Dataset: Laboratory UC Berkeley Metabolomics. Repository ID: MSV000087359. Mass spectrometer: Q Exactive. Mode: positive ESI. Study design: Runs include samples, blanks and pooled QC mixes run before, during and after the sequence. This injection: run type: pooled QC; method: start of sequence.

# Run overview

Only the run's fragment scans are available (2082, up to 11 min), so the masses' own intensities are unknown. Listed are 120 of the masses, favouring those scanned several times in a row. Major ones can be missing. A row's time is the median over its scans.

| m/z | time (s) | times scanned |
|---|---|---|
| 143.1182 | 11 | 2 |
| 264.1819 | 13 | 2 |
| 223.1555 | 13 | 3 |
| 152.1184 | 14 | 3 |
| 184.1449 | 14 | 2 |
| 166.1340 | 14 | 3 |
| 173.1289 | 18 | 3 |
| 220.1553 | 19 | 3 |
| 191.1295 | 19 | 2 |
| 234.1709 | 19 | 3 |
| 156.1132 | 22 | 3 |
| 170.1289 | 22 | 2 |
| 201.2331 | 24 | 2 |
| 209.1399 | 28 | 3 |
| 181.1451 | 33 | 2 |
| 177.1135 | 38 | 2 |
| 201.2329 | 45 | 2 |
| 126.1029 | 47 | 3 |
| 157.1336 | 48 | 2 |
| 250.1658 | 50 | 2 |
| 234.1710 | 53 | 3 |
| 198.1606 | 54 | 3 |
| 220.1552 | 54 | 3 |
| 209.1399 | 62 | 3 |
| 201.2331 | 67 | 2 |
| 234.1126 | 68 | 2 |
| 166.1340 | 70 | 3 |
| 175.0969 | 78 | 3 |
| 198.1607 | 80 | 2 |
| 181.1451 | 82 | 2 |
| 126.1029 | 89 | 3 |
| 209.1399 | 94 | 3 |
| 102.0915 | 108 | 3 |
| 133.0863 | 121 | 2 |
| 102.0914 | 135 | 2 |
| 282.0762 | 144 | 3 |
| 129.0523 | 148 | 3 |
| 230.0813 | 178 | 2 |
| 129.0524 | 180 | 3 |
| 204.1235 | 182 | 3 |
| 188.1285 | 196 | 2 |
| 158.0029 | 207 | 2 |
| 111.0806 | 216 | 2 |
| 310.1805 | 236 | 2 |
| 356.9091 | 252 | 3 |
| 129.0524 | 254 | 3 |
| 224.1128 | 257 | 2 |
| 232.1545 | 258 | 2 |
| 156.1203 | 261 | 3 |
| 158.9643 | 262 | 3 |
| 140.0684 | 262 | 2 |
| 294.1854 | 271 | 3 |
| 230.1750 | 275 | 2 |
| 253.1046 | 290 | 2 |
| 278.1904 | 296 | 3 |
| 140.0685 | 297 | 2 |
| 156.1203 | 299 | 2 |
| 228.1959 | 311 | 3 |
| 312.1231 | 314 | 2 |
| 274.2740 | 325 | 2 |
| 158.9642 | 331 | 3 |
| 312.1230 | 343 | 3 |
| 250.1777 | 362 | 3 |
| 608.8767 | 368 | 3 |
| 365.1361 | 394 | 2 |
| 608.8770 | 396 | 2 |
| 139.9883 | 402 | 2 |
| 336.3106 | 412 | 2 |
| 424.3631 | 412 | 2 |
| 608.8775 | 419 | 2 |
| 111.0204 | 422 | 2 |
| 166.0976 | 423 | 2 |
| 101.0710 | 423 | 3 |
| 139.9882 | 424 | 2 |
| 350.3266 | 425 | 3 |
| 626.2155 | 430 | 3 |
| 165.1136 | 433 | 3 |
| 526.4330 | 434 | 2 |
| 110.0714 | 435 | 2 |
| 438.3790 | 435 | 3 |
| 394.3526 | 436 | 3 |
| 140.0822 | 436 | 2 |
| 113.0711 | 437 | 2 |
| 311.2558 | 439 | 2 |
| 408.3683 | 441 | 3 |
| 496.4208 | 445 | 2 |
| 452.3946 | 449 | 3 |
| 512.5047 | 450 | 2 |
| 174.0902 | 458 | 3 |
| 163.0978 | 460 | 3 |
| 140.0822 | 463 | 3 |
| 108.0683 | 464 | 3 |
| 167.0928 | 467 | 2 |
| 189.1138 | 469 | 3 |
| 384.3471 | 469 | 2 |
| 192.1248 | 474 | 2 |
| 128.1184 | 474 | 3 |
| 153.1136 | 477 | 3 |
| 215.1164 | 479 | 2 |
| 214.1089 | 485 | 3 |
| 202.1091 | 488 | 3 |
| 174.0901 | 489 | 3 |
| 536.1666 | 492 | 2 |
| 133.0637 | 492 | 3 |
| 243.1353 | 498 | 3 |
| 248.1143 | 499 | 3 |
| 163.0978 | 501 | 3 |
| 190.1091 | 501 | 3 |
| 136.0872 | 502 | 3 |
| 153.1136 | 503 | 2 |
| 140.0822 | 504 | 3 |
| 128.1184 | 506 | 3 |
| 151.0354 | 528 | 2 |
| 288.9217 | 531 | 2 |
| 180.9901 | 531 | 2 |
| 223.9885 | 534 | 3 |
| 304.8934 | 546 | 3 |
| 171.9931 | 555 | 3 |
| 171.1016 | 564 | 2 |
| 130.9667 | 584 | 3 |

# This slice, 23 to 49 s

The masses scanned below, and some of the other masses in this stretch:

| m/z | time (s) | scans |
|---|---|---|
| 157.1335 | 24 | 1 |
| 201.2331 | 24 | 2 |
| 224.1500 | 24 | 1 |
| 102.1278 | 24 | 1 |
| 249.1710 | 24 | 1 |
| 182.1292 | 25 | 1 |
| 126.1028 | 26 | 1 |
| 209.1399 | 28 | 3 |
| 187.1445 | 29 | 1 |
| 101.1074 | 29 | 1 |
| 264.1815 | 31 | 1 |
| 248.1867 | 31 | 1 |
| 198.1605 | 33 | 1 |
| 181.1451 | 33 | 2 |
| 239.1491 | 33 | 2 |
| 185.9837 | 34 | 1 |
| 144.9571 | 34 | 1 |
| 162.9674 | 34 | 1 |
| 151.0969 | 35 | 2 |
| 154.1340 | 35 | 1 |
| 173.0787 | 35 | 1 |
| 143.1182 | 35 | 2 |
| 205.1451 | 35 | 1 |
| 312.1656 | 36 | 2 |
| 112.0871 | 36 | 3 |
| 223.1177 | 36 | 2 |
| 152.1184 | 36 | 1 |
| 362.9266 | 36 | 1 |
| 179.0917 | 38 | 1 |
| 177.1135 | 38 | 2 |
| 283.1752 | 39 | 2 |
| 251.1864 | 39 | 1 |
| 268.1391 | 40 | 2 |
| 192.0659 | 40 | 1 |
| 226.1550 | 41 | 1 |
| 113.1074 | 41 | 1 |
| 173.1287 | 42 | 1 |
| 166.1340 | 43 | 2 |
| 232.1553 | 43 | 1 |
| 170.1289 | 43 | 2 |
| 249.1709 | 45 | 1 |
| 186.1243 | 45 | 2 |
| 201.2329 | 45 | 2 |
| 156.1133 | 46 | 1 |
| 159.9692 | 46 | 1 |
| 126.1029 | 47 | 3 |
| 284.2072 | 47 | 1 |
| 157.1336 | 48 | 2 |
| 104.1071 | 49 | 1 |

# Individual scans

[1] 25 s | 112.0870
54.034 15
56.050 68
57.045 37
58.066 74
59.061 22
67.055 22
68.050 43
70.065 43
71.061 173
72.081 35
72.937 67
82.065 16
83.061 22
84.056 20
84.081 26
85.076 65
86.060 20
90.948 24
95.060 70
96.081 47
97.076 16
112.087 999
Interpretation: Ion formula C5H10N3+; adduct and structure open. Estimated probability 1.00.
Peak assignments:
54.034 = C3H4N+ (loss of C2H6N2)
56.050 = C3H6N+ (loss of C2H4N2)
57.045 = C2H5N2+ (loss of C3H5N)
58.066 = C3H8N+ (loss of C2H2N2)
59.061 = C2H7N2+ (loss of C3H3N)
68.050 = C4H6N+ (loss of CH4N2)
70.065 = C4H8N+ (loss of CH2N2)
71.061 = C3H7N2+ (loss of C2H3N)
72.081 = C4H10N+ (loss of CN2)
83.061 = C4H7N2+ (loss of CH3N)
84.056 = C3H6N3+ (loss of C2H4)
85.076 = C4H9N2+ (loss of HCN)
95.060 = C5H7N2+ (loss of NH3)
112.087 = C5H10N3+ precursor

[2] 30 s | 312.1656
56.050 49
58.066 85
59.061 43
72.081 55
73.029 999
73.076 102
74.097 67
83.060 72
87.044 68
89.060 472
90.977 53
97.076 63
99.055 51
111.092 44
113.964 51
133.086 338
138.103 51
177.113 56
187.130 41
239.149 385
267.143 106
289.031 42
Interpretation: Ion C12H26NO8+, likely [M+NH4]+ of C12H22O8; structure open. Estimated probability 0.72. Likely class: Carboxylic acids and derivatives.
Chance of each structure for C12H22O8 [M+NH4]+:
O=COCCOCCOCCOCCOCCOC=O (in silico) 0.18
not listed 0.82
Peak assignments:
73.029 = C3H5O2+
87.044 = C4H7O2+
89.060 = C4H9O2+
133.086 = C6H13O3+
177.113 = C8H17O4+
239.149 = C10H23O6+ (loss of C2H3NO2)
267.143 = C11H23O7+ (loss of CH3NO)

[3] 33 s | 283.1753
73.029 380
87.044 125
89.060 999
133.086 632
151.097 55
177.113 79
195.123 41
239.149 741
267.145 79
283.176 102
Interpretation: Tentative: Hexaethylene glycol (C12H26O7, [M+H]+), OCCOCCOCCOCCOCCOCCO, or a close isomer.
Peak assignments:
87.044 = C4H7O2+
89.060 = C4H9O2+
133.086 = C6H13O3+
151.097 = C6H15O4+
177.113 = C8H17O4+
195.123 = C8H19O5+ (loss of C4H8O2)
239.149 = C10H23O6+ (loss of C2H4O)
283.176 = C12H27O7+ precursor

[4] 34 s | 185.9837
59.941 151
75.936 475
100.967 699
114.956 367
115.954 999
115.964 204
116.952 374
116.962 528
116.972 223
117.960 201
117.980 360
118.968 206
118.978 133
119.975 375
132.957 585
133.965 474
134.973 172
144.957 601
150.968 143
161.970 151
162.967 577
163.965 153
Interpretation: Likely inorganic or metal-containing ion. Estimated probability 0.80.

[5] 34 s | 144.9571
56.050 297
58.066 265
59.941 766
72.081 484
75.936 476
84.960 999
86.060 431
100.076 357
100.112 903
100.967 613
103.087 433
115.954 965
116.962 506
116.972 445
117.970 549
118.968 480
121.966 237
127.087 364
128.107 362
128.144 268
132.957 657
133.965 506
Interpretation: Likely inorganic or metal-containing ion. Estimated probability 0.80.

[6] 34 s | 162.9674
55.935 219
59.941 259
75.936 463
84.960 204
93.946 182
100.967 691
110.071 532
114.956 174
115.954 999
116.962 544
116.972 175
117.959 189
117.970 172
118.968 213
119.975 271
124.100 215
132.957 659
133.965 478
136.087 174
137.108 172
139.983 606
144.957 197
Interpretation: Likely inorganic or metal-containing ion. Estimated probability 0.80.

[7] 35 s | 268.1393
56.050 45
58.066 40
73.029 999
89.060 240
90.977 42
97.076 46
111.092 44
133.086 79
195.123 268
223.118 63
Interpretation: Ion C10H22NO7+, likely [M+NH4]+ of C10H18O7; structure open. Estimated probability 0.92. Likely class: Carboxylic acids and derivatives.
Chance of each structure for C10H18O7 [M+NH4]+:
2-[2-[2-(2-formyloxyethoxy)ethoxy]ethoxy]ethyl formate, O=COCCOCCOCCOCCOC=O 0.39
O=CC(=O)OCCOCCOCCOCCO (in silico) 0.06
not listed 0.55
Peak assignments:
73.029 = C3H5O2+
89.060 = C4H9O2+
133.086 = C6H13O3+
195.123 = C8H19O5+ (loss of C2H3NO2)
223.118 = C9H19O6+ (loss of CH3NO)

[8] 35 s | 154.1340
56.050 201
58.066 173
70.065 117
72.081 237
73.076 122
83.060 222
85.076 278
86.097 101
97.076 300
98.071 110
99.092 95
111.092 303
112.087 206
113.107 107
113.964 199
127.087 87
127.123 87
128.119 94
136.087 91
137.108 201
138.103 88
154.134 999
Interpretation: Ion formula C8H16N3+; adduct and structure open. Estimated probability 0.96.
Peak assignments:
56.050 = C3H6N+ (loss of C5H10N2)
58.066 = C3H8N+ (loss of C5H8N2)
70.065 = C4H8N+ (loss of C4H8N2)
72.081 = C4H10N+ (loss of C4H6N2)
73.076 = C3H9N2+ (loss of C5H7N)
83.060 = C4H7N2+ (loss of C4H9N)
85.076 = C4H9N2+ (loss of C4H7N)
86.097 = C5H12N+ (loss of C3H4N2)
97.076 = C5H9N2+ (loss of C3H7N)
98.071 = C4H8N3+ (loss of C4H8)
99.092 = C5H11N2+ (loss of C3H5N)
111.092 = C6H11N2+ (loss of C2H5N)
112.087 = C5H10N3+ (loss of C3H6)
113.107 = C6H13N2+ (loss of C2H3N)
127.123 = C7H15N2+ (loss of HCN)
128.119 = C6H14N3+ (loss of C2H2)
137.108 = C8H13N2+ (loss of NH3)
138.103 = C7H12N3+ (loss of CH4)
154.134 = C8H16N3+ precursor

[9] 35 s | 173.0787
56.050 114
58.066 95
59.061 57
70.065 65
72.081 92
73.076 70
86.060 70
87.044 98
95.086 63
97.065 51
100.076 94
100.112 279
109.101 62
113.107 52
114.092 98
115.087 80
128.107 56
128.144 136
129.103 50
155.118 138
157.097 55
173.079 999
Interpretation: By mass alone: 115.087 C5H11N2O+, 100.076 C5H10NO+, 70.065 C4H8N+, 56.050 C3H6N+. Possible markers: 70.065 (proline immonium). No formula scored well. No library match.

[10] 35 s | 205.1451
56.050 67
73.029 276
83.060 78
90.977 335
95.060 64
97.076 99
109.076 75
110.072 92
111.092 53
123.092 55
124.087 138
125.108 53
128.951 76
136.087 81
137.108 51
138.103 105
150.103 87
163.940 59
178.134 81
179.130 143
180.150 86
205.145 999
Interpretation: Mass differences fit HCN to 178.134. By mass alone: 150.103 C8H12N3+, 138.103 C7H12N3+, 137.108 C8H13N2+, 136.087 C7H10N3+, 125.108 C7H13N2+, 124.087 C6H10N3+, 123.092 C7H11N2+, 111.092 C6H11N2+, 110.072 C5H8N3+, 109.076 C6H9N2+, 97.076 C5H9N2+, 95.060 C5H7N2+, 83.060 C4H7N2+, 73.029 C3H5O2+, 56.050 C3H6N+. Possible markers: 110.072 (histidine immonium). No formula scored well. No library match.

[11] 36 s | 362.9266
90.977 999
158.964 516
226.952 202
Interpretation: Likely salt cluster ion. Estimated probability 0.80.

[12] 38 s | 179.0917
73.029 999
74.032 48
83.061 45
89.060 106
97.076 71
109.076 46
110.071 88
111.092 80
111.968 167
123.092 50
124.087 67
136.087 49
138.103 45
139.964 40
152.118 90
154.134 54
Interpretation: Ion C7H15O5+, likely [M+H]+ of C7H14O5; structure open. Estimated probability 0.95.
Chance of each structure for C7H14O5 [M+H]+:
2-[2-(2-hydroxyethoxy)ethoxy]ethyl formate, O=COCCOCCOCCO 0.41
not listed 0.59
Peak assignments:
73.029 = C3H5O2+
89.060 = C4H9O2+ (loss of C3H6O3)

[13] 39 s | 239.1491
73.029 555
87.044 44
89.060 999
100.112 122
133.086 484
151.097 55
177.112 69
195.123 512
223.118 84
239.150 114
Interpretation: Tentatively pentaethylene glycol, OCCOCCOCCOCCOCCO (C10H22O6, [M+H]+). Estimated probability 0.68. Likely class: Organooxygen compounds.
Chance of each structure for C10H22O6 [M+H]+:
pentaethylene glycol, OCCOCCOCCOCCOCCO 0.68
not listed 0.32
Peak assignments:
73.029 = C3H5O2+
87.044 = C4H7O2+
89.060 = C4H9O2+
133.086 = C6H13O3+
151.097 = C6H15O4+ (loss of C4H8O2)
177.112 = C8H17O4+ (loss of C2H6O2)
195.123 = C8H19O5+ (loss of C2H4O)
223.118 = C9H19O6+ (loss of CH4)
239.150 = C10H23O6+ precursor

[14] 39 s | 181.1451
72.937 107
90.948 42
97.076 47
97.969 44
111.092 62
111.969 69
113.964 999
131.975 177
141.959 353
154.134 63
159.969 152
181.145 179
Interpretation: Best ion formula, uncertain: C9H17N4+. This spectrum alone may not be enough to confirm it. Much of the strong signal is not assigned to this ion.

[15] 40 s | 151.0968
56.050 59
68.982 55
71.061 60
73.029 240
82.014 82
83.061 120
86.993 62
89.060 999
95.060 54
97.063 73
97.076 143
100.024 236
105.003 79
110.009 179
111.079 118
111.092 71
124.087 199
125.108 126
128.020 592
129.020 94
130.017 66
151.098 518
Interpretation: Ion C6H15O4+, likely [M+H]+ of C6H14O4; structure open.

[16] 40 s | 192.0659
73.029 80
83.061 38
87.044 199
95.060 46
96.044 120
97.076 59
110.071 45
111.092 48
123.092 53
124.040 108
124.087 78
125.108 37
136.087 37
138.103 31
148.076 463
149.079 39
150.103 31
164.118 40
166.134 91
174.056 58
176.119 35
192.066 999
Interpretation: Best ion formula, uncertain: C10H10NO3+. Estimated probability 0.86.
Peak assignments:
73.029 = C3H5O2+
87.044 = C4H7O2+
96.044 = C5H6NO+ (loss of C5H4O2)
124.040 = C6H6NO2+ (loss of C4H4O)
148.076 = C9H10NO+ (loss of CO2)
174.056 = C10H8NO2+ (loss of H2O)
192.066 = C10H10NO3+ precursor

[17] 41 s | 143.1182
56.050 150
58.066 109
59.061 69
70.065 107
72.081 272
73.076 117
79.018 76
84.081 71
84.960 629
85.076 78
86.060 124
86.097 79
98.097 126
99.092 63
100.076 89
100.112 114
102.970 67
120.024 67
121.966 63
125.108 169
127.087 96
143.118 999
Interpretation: Ion C7H15N2O+, likely [M+H]+ of C7H14N2O; structure open. Estimated probability 0.79.
Peak assignments:
56.050 = C3H6N+ (loss of C4H9NO)
58.066 = C3H8N+ (loss of C4H7NO)
59.061 = C2H7N2+ (loss of C5H8O)
70.065 = C4H8N+ (loss of C3H7NO)
72.081 = C4H10N+ (loss of C3H5NO)
73.076 = C3H9N2+ (loss of C4H6O)
84.081 = C5H10N+ (loss of C2H5NO)
85.076 = C4H9N2+ (loss of C3H6O)
86.060 = C4H8NO+ (loss of C3H7N)
86.097 = C5H12N+ (loss of C2H3NO)
98.097 = C6H12N+ (loss of CH3NO)
99.092 = C5H11N2+ (loss of C2H4O)
100.076 = C5H10NO+ (loss of C2H5N)
100.112 = C6H14N+ (loss of HNCO)
125.108 = C7H13N2+ (loss of H2O)
127.087 = C6H11N2O+ (loss of CH4)
143.118 = C7H15N2O+ precursor

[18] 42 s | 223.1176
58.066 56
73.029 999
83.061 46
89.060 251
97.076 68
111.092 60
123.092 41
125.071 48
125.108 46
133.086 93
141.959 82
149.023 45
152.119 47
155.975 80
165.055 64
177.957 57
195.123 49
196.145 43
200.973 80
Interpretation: Ion C9H19O6+, likely [M+H]+ of C9H18O6; structure open. Estimated probability 0.84.
Peak assignments:
73.029 = C3H5O2+
89.060 = C4H9O2+
133.086 = C6H13O3+ (loss of C3H6O3)
195.123 = C8H19O5+ (loss of CO)

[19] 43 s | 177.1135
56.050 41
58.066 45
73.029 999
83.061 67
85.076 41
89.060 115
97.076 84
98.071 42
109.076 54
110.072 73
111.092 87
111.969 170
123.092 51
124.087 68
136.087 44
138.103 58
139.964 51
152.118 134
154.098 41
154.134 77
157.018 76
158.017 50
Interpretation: Best ion formula, uncertain: C9H13N4+. This spectrum alone may not be enough to confirm it. Much of the strong signal is not assigned to this ion.

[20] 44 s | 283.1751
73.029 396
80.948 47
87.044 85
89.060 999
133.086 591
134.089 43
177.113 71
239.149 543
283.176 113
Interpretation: Formula C12H26O7, ion [M+H]+. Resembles Hexaethylene glycol (OCCOCCOCCOCCOCCOCCO) but not peak for peak; possibly an isomer. (Organic oxygen compounds > Organooxygen compounds).
Peak assignments:
87.044 = C4H7O2+
89.060 = C4H9O2+
133.086 = C6H13O3+
177.113 = C8H17O4+
239.149 = C10H23O6+ (loss of C2H4O)
283.176 = C12H27O7+ precursor

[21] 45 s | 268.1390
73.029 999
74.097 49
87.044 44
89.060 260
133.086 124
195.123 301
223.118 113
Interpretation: Ion C10H22NO7+, likely [M+NH4]+ of C10H18O7; structure open. Estimated probability 0.93. Likely class: Carboxylic acids and derivatives.
Chance of each structure for C10H18O7 [M+NH4]+:
2-[2-[2-(2-formyloxyethoxy)ethoxy]ethoxy]ethyl formate, O=COCCOCCOCCOCCOC=O 0.39
O=CC(=O)OCCOCCOCCOCCO (in silico) 0.06
not listed 0.55
Peak assignments:
73.029 = C3H5O2+
87.044 = C4H7O2+
89.060 = C4H9O2+
133.086 = C6H13O3+
195.123 = C8H19O5+ (loss of C2H3NO2)
223.118 = C9H19O6+ (loss of CH3NO)

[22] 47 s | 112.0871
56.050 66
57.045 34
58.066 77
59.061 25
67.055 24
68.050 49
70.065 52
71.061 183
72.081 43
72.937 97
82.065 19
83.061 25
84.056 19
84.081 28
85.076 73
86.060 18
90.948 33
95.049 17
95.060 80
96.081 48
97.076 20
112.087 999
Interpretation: Ion formula C5H10N3+; adduct and structure open. Estimated probability 1.00.
Peak assignments:
56.050 = C3H6N+ (loss of C2H4N2)
57.045 = C2H5N2+ (loss of C3H5N)
58.066 = C3H8N+ (loss of C2H2N2)
59.061 = C2H7N2+ (loss of C3H3N)
68.050 = C4H6N+ (loss of CH4N2)
70.065 = C4H8N+ (loss of CH2N2)
71.061 = C3H7N2+ (loss of C2H3N)
72.081 = C4H10N+ (loss of CN2)
83.061 = C4H7N2+ (loss of CH3N)
84.056 = C3H6N3+ (loss of C2H4)
85.076 = C4H9N2+ (loss of HCN)
95.060 = C5H7N2+ (loss of NH3)
112.087 = C5H10N3+ precursor

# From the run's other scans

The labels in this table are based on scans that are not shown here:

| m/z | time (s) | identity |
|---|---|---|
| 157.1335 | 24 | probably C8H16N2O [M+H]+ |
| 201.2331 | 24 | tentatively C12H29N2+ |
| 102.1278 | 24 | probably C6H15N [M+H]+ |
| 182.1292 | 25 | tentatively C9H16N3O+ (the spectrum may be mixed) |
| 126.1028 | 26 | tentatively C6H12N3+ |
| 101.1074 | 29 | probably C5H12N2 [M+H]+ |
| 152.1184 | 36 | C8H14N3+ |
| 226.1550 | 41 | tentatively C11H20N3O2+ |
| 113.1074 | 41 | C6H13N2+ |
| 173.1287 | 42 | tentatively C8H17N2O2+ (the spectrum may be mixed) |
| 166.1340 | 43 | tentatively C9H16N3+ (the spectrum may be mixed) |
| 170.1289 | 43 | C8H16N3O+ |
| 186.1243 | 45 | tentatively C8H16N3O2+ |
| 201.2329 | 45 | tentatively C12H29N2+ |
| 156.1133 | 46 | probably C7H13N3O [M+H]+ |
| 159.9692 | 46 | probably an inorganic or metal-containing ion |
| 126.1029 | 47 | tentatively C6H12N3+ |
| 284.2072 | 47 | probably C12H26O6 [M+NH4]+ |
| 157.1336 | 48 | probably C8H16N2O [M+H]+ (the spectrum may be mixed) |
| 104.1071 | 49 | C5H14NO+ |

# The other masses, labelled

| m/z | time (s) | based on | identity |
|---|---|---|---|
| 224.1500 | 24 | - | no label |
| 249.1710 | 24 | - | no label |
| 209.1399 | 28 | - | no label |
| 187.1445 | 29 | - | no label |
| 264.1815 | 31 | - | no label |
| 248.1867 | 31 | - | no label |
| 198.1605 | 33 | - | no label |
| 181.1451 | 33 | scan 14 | tentatively C9H17N4+ (the spectrum may be mixed) |
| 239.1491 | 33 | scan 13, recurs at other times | tentatively pentaethylene glycol, C10H22O6 [M+H]+, usually a lab contaminant (perhaps background, or a peak's tail) |
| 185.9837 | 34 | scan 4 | probably an inorganic or metal-containing ion |
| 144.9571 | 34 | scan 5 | probably an inorganic or metal-containing ion |
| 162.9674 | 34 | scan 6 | probably an inorganic or metal-containing ion |
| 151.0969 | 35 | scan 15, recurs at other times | probably C6H14O4 [M+H]+ (perhaps background, or a peak's tail) |
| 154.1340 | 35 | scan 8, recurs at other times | C8H16N3+ (perhaps background, or a peak's tail) |
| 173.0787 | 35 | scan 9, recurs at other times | no label (perhaps background, or a peak's tail) |
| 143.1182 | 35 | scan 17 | probably C7H14N2O [M+H]+ |
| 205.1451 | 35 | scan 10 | no label |
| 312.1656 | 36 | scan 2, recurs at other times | probably C12H22O8 [M+NH4]+ (perhaps background, or a peak's tail) |
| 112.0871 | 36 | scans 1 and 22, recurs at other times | C5H10N3+ (perhaps background, or a peak's tail) |
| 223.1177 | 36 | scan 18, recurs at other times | probably C9H18O6 [M+H]+ (perhaps background, or a peak's tail) |
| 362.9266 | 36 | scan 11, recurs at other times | probably a salt cluster ion (perhaps background, or a peak's tail) |
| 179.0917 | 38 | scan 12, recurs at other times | probably C7H14O5 [M+H]+ (perhaps background, or a peak's tail) |
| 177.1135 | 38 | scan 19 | tentatively C9H13N4+ (the spectrum may be mixed) |
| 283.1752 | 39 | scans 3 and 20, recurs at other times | tentatively Hexaethylene glycol or an isomer, C12H26O7 [M+H]+, usually a lab contaminant (perhaps background, or a peak's tail) |
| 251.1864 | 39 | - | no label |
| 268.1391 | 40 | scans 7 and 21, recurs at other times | probably C10H18O7 [M+NH4]+ (perhaps background, or a peak's tail) |
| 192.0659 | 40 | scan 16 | tentatively C10H10NO3+ |
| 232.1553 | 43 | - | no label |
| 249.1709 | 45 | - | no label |